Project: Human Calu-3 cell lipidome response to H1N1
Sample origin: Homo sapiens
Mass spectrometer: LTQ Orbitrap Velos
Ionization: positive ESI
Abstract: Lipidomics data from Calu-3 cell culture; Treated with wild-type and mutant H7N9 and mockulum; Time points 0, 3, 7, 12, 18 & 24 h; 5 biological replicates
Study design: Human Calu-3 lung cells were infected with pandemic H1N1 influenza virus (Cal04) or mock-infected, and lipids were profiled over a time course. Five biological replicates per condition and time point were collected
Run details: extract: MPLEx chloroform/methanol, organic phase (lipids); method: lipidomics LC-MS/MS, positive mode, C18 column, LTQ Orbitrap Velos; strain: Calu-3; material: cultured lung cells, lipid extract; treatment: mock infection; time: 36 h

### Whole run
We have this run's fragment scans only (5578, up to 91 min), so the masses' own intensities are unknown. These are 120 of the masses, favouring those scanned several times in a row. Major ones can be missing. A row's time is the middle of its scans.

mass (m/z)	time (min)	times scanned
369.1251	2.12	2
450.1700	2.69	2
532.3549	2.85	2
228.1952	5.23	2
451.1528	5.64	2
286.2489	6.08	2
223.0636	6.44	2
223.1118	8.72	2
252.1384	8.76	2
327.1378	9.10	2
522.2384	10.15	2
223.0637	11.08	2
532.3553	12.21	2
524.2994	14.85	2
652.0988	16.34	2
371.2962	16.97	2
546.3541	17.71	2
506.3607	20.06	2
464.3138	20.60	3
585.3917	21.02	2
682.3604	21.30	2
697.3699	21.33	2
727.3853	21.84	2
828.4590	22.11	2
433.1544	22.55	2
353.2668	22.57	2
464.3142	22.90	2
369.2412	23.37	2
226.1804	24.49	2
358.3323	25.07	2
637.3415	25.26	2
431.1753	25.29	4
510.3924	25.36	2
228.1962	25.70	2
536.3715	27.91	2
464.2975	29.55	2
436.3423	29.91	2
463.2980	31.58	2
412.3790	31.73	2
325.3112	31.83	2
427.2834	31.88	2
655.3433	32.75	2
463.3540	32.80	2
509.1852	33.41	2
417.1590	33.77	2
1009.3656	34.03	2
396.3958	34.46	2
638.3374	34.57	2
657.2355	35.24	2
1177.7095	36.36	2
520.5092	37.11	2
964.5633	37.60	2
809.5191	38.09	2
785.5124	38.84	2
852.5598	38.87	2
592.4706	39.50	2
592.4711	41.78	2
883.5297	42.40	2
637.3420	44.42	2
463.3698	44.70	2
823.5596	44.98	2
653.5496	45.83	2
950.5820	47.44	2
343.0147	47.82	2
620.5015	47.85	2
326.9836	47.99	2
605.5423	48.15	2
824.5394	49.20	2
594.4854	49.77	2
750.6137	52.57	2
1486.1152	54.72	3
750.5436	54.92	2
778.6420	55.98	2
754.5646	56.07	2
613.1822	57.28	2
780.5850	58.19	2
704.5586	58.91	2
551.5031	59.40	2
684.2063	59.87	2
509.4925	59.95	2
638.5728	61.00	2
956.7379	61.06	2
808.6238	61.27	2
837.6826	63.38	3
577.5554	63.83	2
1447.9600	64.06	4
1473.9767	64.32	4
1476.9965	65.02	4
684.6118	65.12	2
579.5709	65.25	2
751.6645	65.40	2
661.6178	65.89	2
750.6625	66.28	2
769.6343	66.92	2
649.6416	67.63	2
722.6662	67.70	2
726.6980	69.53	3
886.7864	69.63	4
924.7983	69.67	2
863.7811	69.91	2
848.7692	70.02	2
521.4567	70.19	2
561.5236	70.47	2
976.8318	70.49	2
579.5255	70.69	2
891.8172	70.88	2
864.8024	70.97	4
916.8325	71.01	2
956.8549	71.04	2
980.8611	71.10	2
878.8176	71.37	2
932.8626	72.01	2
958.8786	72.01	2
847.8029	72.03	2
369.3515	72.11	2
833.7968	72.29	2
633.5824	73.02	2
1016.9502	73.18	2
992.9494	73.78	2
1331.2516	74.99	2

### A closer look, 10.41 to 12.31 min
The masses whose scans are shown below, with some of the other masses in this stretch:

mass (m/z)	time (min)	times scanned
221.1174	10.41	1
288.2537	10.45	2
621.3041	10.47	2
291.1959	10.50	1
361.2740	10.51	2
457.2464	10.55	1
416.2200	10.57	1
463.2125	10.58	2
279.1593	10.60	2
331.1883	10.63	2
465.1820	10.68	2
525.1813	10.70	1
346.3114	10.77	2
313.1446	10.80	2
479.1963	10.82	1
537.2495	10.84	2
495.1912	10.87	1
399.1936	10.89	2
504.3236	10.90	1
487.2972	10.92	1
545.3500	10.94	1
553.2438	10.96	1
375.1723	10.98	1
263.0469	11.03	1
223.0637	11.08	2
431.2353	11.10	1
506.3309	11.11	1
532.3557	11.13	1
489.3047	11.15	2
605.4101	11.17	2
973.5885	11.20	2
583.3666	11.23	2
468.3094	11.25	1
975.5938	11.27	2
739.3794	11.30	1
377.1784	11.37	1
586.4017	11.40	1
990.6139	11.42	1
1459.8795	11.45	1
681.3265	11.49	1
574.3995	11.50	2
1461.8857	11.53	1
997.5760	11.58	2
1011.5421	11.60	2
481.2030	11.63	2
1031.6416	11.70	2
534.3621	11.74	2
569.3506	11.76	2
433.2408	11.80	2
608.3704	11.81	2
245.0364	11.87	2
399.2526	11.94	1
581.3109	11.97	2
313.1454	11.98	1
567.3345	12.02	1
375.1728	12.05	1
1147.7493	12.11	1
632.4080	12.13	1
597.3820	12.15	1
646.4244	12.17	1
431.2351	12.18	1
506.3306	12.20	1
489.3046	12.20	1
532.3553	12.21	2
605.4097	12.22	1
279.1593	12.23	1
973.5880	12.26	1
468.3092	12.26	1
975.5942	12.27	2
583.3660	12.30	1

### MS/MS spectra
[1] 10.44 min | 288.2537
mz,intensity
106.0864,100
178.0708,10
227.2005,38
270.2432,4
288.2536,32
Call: [M+H]+ of C16H33NO3; probably Lauryl diethanolamide, CCCCCCCCCCCC(=O)N(CCO)CCO or a near isomer.
Structure candidates for C16H33NO3 [M+H]+, most likely first: Lauryl diethanolamide, CCCCCCCCCCCC(=O)N(CCO)CCO, p=0.43 | none of these, p=0.57
Annotated peaks: 106.0864 = C4H12NO2+ | 227.2005 = C14H27O2+ loss of C2H7NO | 270.2432 = C16H32NO2+ loss of H2O | 288.2536 = precursor

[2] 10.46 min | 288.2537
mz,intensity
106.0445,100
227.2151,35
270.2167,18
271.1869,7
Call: Best ion formula, uncertain: C16H34NO3+. Much of the strong signal is not assigned to this ion.

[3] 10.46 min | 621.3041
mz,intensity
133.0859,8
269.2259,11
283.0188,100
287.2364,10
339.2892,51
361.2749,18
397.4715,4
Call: The ion is C29H50O12P+.

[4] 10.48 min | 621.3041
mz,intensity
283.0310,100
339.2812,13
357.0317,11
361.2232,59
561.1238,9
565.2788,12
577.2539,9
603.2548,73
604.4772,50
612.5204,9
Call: A weak lead: LPI 20:4, C29H49O12P, [M+H]+. This scan alone may not settle the call.
Annotated peaks: 361.2232 = C18H33O7+ | 565.2788 = C26H46O11P+ loss of C3H4O

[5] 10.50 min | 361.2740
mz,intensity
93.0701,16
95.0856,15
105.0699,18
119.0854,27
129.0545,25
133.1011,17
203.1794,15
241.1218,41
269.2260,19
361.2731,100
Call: The ion is C23H37O3+.
Annotated peaks: 93.0701 = C7H9+ | 95.0856 = C7H11+ | 105.0699 = C8H9+ | 119.0854 = C9H11+ | 129.0545 = C6H9O3+ | 133.1011 = C10H13+ | 203.1794 = C15H23+ | 269.2260 = C20H29+ loss of C3H8O3 | 361.2731 = precursor

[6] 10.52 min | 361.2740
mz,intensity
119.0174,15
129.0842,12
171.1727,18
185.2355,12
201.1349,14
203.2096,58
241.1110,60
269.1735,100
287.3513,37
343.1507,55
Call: Best ion formula, uncertain: C23H37O3+. Much of the strong signal is not assigned to this ion.

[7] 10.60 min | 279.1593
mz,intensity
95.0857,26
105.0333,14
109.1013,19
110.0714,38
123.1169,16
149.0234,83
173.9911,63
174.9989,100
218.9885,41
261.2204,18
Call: Best ion formula, uncertain: C16H23O4+.

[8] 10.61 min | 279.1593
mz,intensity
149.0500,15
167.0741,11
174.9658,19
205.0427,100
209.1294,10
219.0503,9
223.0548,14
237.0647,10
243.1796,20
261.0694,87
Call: Best ion formula, uncertain: C16H23O4+. This scan alone may not settle the call. Much of the strong signal is not assigned to this ion.

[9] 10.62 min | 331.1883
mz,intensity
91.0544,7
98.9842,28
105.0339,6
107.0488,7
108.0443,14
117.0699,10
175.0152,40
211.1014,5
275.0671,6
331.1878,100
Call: By mass alone: 117.0699 C9H9+, 108.0443 C6H6NO+, 91.0544 C7H7+. No confident formula. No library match.

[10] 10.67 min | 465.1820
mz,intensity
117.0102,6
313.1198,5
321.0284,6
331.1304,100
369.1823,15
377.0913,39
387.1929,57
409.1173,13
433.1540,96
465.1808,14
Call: Tentative formulas, best first: C20H35O8P2+, score 0.19. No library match.

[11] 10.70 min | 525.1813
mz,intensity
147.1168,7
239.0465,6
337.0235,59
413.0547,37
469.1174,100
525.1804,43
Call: Best ion formula, uncertain: C25H35O8P2+.
Structure candidates for C25H34O8P2 [M+H]+, most likely first: CC(C)(C)c1ccc(OP2(=O)OCC3(COP(=O)(Oc4ccccc4)OC3)CO2)c(C(C)(C)C)c1 (in silico), p=0.13 | none of these, p=0.87
Annotated peaks: 147.1168 = C11H15+ | 239.0465 = C11H12O4P+ | 337.0235 = C11H15O8P2+ | 413.0547 = C17H19O8P2+ | 469.1174 = C21H27O8P2+ loss of C4H8 | 525.1804 = precursor

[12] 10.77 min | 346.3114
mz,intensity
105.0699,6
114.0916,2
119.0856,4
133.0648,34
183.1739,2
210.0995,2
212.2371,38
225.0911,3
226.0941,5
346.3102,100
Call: Likely formula C23H40NO ([M]+, ion C23H40NO+).
Structure candidates for C23H40NO [M]+, most likely first: CCCCCCCCCCCC[N+](C)(C)Cc1ccc(C(C)=O)cc1 (in silico), p=0.18 | none of these, p=0.82
Annotated peaks: 105.0699 = C8H9+ | 114.0916 = C6H12NO+ | 119.0856 = C9H11+ | 133.0648 = C9H9O+ | 183.1739 = C12H23O+ | 212.2371 = C14H30N+ | 346.3102 = precursor

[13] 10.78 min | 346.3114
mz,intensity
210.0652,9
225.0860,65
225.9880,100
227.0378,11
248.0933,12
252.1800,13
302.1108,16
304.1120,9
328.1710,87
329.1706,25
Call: The ion is C23H40NO+. This scan alone may not settle the call.

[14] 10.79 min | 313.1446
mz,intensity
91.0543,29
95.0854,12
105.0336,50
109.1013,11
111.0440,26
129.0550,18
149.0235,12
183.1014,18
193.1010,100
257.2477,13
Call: Likely formula C19H20O4 ([M+H]+, ion C19H21O4+).
Annotated peaks: 91.0543 = C7H7+ | 95.0854 = C7H11+ | 105.0336 = C7H5O+ | 109.1013 = C8H13+ | 111.0440 = C6H7O2+ | 129.0550 = C6H9O3+ | 149.0235 = C8H5O3+ | 183.1014 = C10H15O3+ | 193.1010 = C15H13+

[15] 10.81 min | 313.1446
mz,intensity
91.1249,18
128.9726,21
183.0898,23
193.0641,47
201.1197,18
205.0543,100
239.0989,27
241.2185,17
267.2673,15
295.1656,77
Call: The ion is C19H21O4+. This scan alone may not settle the call. Much of the strong signal is not assigned to this ion.

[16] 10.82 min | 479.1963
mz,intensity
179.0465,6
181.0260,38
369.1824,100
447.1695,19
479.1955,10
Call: Precursor loses CH4O to 447.1695. Tentative formulas, best first: C21H37O8P2+, score 0.24. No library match.

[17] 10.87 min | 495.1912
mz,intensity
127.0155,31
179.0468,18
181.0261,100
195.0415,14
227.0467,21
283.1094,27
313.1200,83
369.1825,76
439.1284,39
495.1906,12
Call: Precursor loses C4H8 to 439.1284. Tentative formulas, best first: C21H37O9P2+, score 0.76. Top candidate: [M+H]+ of C21H36O9P2. Assuming C21H37O9P2+: fragment formulas: 439.1284 C17H29O9P2+, 369.1825 C19H30O5P+, 313.1200 C15H22O5P+, 283.1094 C14H20O4P+, 227.0467 C10H12O4P+, 195.0415 C6H12O5P+, 181.0261 C5H10O5P+, 179.0468 C6H12O4P+, 127.0155 C2H8O4P+. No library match.

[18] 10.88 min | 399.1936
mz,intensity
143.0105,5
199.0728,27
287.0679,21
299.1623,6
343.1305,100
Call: Precursor loses C4H8 to 343.1305. Tentative formulas, best first: C20H32O6P+, score 0.55; C25H28NaO3+, score 0.08. Top candidate: [M+H]+ of C20H31O6P. Assuming C20H32O6P+: assigned product ions: 343.1305 C16H24O6P+, 299.1623 C12H28O6P+, 287.0679 C12H16O6P+, 199.0728 C6H16O5P+, 143.0105 C2H8O5P+. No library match.

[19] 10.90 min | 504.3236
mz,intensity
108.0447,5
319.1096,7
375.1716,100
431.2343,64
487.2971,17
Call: Best ion formula, uncertain: C29H47NO4P+.
Structure candidates for C29H43O4P [M+NH4]+, most likely first: CC(C)(C)c1cc2c(c(C(C)(C)C)c1)OP(=O)(O)Oc1c(cc(C(C)(C)C)cc1C(C)(C)C)C2, p=0.29 | none of these, p=0.71
Annotated peaks: 319.1096 = C17H20O4P+ | 375.1716 = C21H28O4P+ | 431.2343 = C25H36O4P+ loss of C4H11N | 487.2971 = C29H44O4P+ loss of NH3

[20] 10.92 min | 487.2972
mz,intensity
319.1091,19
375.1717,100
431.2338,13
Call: Likely formula C29H43O4P ([M+H]+, ion C29H44O4P+).
Structure candidates for C29H43O4P [M+H]+, most likely first: CC(C)(C)c1cc2c(c(C(C)(C)C)c1)OP(=O)(O)Oc1c(cc(C(C)(C)C)cc1C(C)(C)C)C2, p=0.48 | CC(C)(C)c1ccc2c(C(C)(C)C)c1Cc1c(C(C)(C)C)ccc(c1C(C)(C)C)OP(=O)(O)O2, p=0.04 | COP1(=O)Oc2c(cc(C(C)(C)C)cc2C(C)(C)C)-c2cc(C(C)(C)C)cc(C(C)(C)C)c2O1, p=0.04 | CC(C)(C)c1cc2c(c(C(C)(C)C)c1)Cc1c(cc(C(C)(C)C)cc1C(C)(C)C)OP(=O)(O)O2, p=0.04 | none of these, p=0.40
Annotated peaks: 319.1091 = C17H20O4P+ | 375.1717 = C21H28O4P+ | 431.2338 = C25H36O4P+ loss of C4H8

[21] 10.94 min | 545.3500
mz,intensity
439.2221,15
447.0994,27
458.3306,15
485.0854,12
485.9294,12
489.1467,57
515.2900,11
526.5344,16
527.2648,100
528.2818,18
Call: Best ion formula, uncertain: C31H50N2O4P+. Another ion of the same compound would help confirm this. Much of the strong signal is not assigned to this ion.

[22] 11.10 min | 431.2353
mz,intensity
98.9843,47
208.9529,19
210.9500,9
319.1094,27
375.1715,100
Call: Precursor loses C4H8 to 375.1715. Tentative formulas, best first: C25H36O4P+, score 0.23. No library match.

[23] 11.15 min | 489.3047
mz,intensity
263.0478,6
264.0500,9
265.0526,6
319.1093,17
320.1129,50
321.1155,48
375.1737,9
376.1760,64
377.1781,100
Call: Best ion formula, uncertain: C29H44O4P+. What was isolated is the M+2 isotope of that ion.

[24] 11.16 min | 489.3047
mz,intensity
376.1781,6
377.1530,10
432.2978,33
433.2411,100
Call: Best ion formula, uncertain: C29H44O4P+. What was isolated is the M+2 isotope of that ion.

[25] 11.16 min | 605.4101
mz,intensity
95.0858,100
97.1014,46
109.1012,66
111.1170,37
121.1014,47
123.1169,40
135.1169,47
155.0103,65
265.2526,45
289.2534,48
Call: By mass alone: 135.1169 C10H15+, 123.1169 C9H15+, 121.1014 C9H13+, 111.1170 C8H15+, 109.1012 C8H13+, 97.1014 C7H13+, 95.0858 C7H11+. No confident formula. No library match.

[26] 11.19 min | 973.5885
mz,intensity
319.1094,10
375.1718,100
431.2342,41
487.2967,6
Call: Best ion formula, uncertain: C58H87O8P2+.
Annotated peaks: 319.1094 = C17H20O4P+ | 375.1718 = C21H28O4P+

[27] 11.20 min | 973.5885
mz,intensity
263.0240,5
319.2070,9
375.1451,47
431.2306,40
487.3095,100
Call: Best ion formula, uncertain: C58H87O8P2+. This scan alone may not settle the call.
Annotated peaks: 263.0240 = C9H13O5P2+ | 319.2070 = C23H27O+ | 431.2306 = C18H41O7P2+ | 487.3095 = C26H49O4P2+

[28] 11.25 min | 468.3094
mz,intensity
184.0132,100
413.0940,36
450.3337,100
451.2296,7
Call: Best ion formula, uncertain: C22H47NO7P+. Much of the strong signal is not assigned to this ion.

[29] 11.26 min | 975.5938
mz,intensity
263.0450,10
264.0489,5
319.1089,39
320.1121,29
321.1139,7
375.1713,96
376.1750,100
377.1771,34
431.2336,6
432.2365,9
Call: Best ion formula, uncertain: C58H87O8P2+. What was isolated is the M+2 isotope of that ion.

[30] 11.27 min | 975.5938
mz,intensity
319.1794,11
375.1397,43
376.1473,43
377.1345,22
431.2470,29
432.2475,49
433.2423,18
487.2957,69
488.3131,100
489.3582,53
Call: Best ion formula, uncertain: C58H87O8P2+. What was isolated is the M+2 isotope of that ion.

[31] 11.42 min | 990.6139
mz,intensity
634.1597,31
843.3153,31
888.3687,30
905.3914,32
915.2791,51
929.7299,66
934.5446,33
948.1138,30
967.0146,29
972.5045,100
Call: Best ion formula, uncertain: C58H90NO8P2+. Another ion of the same compound would help confirm this. Much of the strong signal is not assigned to this ion.

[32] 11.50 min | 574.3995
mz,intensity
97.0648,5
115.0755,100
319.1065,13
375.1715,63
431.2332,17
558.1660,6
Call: By mass alone: 115.0755 C6H11O2+, 97.0648 C6H9O+. No confident formula. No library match.

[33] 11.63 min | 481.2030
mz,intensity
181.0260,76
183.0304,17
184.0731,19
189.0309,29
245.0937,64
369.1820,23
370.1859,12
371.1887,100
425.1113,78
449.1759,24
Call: Probably not a sample metabolite as such: calcium adduct ion, CaC17H37N4O7S+.

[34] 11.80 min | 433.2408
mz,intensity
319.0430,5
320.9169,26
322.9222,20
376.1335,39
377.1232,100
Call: Best ion formula, uncertain: C28H34ClN2+. Much of the strong signal is not assigned to this ion.

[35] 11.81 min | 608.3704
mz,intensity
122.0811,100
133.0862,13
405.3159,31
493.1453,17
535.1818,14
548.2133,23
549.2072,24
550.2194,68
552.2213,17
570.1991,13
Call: By mass alone: 133.0862 C6H13O3+, 122.0811 C4H12NO3+. No confident formula. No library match.

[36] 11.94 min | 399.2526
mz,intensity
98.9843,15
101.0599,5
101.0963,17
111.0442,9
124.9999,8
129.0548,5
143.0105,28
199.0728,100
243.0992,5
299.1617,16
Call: [M+H]+ of C18H39O7P. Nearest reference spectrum Tri(butoxyethyl)phosphate, CCCCOCCOP(=O)(OCCOCCCC)OCCOCCCC; the fit is partial, so an isomer is as likely.
Annotated peaks: 124.9999 = C2H6O4P+ | 143.0105 = C2H8O5P+ | 199.0728 = C6H16O5P+ | 243.0992 = C8H20O6P+ | 299.1617 = C12H28O6P+

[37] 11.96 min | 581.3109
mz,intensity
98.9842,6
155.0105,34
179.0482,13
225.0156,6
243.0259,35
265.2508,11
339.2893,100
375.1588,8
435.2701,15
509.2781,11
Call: Best ion formula, uncertain: C27H50O11P+.
Annotated peaks: 98.9842 = H4O4P+ | 155.0105 = C3H8O5P+ | 179.0482 = C13H7O+ | 225.0156 = C6H10O7P+ | 243.0259 = C6H12O8P+ | 339.2893 = C21H39O3+

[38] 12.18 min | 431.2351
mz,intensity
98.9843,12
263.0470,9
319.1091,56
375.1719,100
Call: Precursor loses C4H8 to 375.1719. Tentative formulas, best first: C25H36O4P+, score 0.28. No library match.

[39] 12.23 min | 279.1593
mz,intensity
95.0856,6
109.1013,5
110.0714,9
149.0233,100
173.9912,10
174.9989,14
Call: Likely formula C16H22O4 ([M+H]+, ion C16H23O4+).
Structure candidates for C16H22O4 [M+H]+, most likely first: Dibutyl phthalate, CCCCOC(=O)c1ccccc1C(=O)OCCCC, p=0.09 | Diisobutyl phthalate, CC(C)COC(=O)c1ccccc1C(=O)OCC(C)C, p=0.05 | Octyl hydrogen phthalate, CCCCCCCCOC(=O)c1ccccc1C(=O)O, p=0.04 | none of these, p=0.82
Annotated peaks: 95.0856 = C7H11+ | 109.1013 = C8H13+ | 149.0233 = C8H5O3+

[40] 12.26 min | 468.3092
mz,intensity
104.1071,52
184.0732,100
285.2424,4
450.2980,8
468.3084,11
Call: LPC 14:0, C22H46NO7P, [M+H]+; lysophosphatidylcholine by its class-specific fragments. Branching and the place of the chain on the backbone are not determined.
Annotated peaks: 104.1071 = C5H14NO+ | 184.0732 = C5H15NO4P+ | 285.2424 = C17H33O3+ | 450.2980 = C22H45NO6P+ loss of H2O | 468.3084 = precursor

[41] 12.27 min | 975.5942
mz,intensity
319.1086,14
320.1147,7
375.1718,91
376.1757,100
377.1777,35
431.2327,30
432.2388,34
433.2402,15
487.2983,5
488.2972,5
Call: Best ion formula, uncertain: C58H87O8P2+. What was isolated is the M+2 isotope of that ion.

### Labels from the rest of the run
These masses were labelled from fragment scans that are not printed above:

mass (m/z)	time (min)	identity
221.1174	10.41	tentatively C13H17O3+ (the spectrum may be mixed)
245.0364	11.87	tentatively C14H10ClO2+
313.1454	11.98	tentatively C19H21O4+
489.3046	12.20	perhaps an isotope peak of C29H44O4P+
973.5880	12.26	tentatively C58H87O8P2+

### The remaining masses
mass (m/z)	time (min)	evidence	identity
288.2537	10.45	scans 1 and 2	likely Lauryl diethanolamide or an isomer, C16H33NO3 [M+H]+, usually a lab contaminant
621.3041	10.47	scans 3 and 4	tentatively LPI 20:4, C29H49O12P [M+H]+
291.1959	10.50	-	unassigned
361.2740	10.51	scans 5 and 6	C23H37O3+
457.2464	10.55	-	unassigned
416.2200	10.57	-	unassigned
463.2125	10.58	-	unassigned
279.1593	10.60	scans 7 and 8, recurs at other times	tentatively C16H23O4+ (perhaps background, or a peak's tail)
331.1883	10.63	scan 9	unassigned
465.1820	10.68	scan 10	unassigned
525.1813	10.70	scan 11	tentatively C25H35O8P2+
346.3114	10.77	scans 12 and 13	probably C23H40NO [M]+
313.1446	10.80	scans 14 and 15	probably C19H20O4 [M+H]+
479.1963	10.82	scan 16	unassigned
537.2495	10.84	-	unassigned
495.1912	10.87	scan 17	unassigned
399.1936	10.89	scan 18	unassigned
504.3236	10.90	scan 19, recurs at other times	tentatively C29H47NO4P+ (perhaps background, or a peak's tail)
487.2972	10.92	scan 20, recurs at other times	probably C29H43O4P [M+H]+ (perhaps background, or a peak's tail)
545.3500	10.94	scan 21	tentatively C31H50N2O4P+ (the spectrum may be mixed)
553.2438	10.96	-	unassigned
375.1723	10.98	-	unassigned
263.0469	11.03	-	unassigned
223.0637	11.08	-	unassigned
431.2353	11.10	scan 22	unassigned
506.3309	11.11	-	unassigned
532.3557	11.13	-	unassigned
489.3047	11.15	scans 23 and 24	perhaps an isotope peak of C29H44O4P+
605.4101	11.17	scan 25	unassigned
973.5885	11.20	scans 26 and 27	tentatively C58H87O8P2+
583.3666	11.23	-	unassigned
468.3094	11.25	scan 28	tentatively C22H47NO7P+ (the spectrum may be mixed)
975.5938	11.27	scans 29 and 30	perhaps an isotope peak of C58H87O8P2+
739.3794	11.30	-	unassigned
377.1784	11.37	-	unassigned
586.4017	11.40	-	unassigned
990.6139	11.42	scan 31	tentatively C58H90NO8P2+ (the spectrum may be mixed)
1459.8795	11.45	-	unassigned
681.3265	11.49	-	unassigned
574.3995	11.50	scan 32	unassigned
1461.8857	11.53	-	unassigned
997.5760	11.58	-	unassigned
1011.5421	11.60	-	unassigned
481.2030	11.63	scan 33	probably a calcium adduct ion
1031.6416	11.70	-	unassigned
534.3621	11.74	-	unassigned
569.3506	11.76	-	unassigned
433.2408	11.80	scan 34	tentatively C28H34ClN2+ (the spectrum may be mixed)
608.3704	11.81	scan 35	unassigned
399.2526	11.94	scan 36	tentatively Tri(butoxyethyl)phosphate or an isomer, C18H39O7P [M+H]+, usually a lab contaminant
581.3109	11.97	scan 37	tentatively C27H50O11P+
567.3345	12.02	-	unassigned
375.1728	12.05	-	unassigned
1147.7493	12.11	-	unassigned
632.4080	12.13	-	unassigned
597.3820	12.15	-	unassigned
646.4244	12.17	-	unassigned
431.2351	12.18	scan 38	unassigned
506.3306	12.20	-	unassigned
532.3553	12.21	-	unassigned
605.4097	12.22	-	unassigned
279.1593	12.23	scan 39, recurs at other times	probably C16H22O4 [M+H]+ (perhaps background, or a peak's tail)
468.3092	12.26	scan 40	LPC 14:0, C22H46NO7P [M+H]+
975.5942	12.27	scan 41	perhaps an isotope peak of C58H87O8P2+
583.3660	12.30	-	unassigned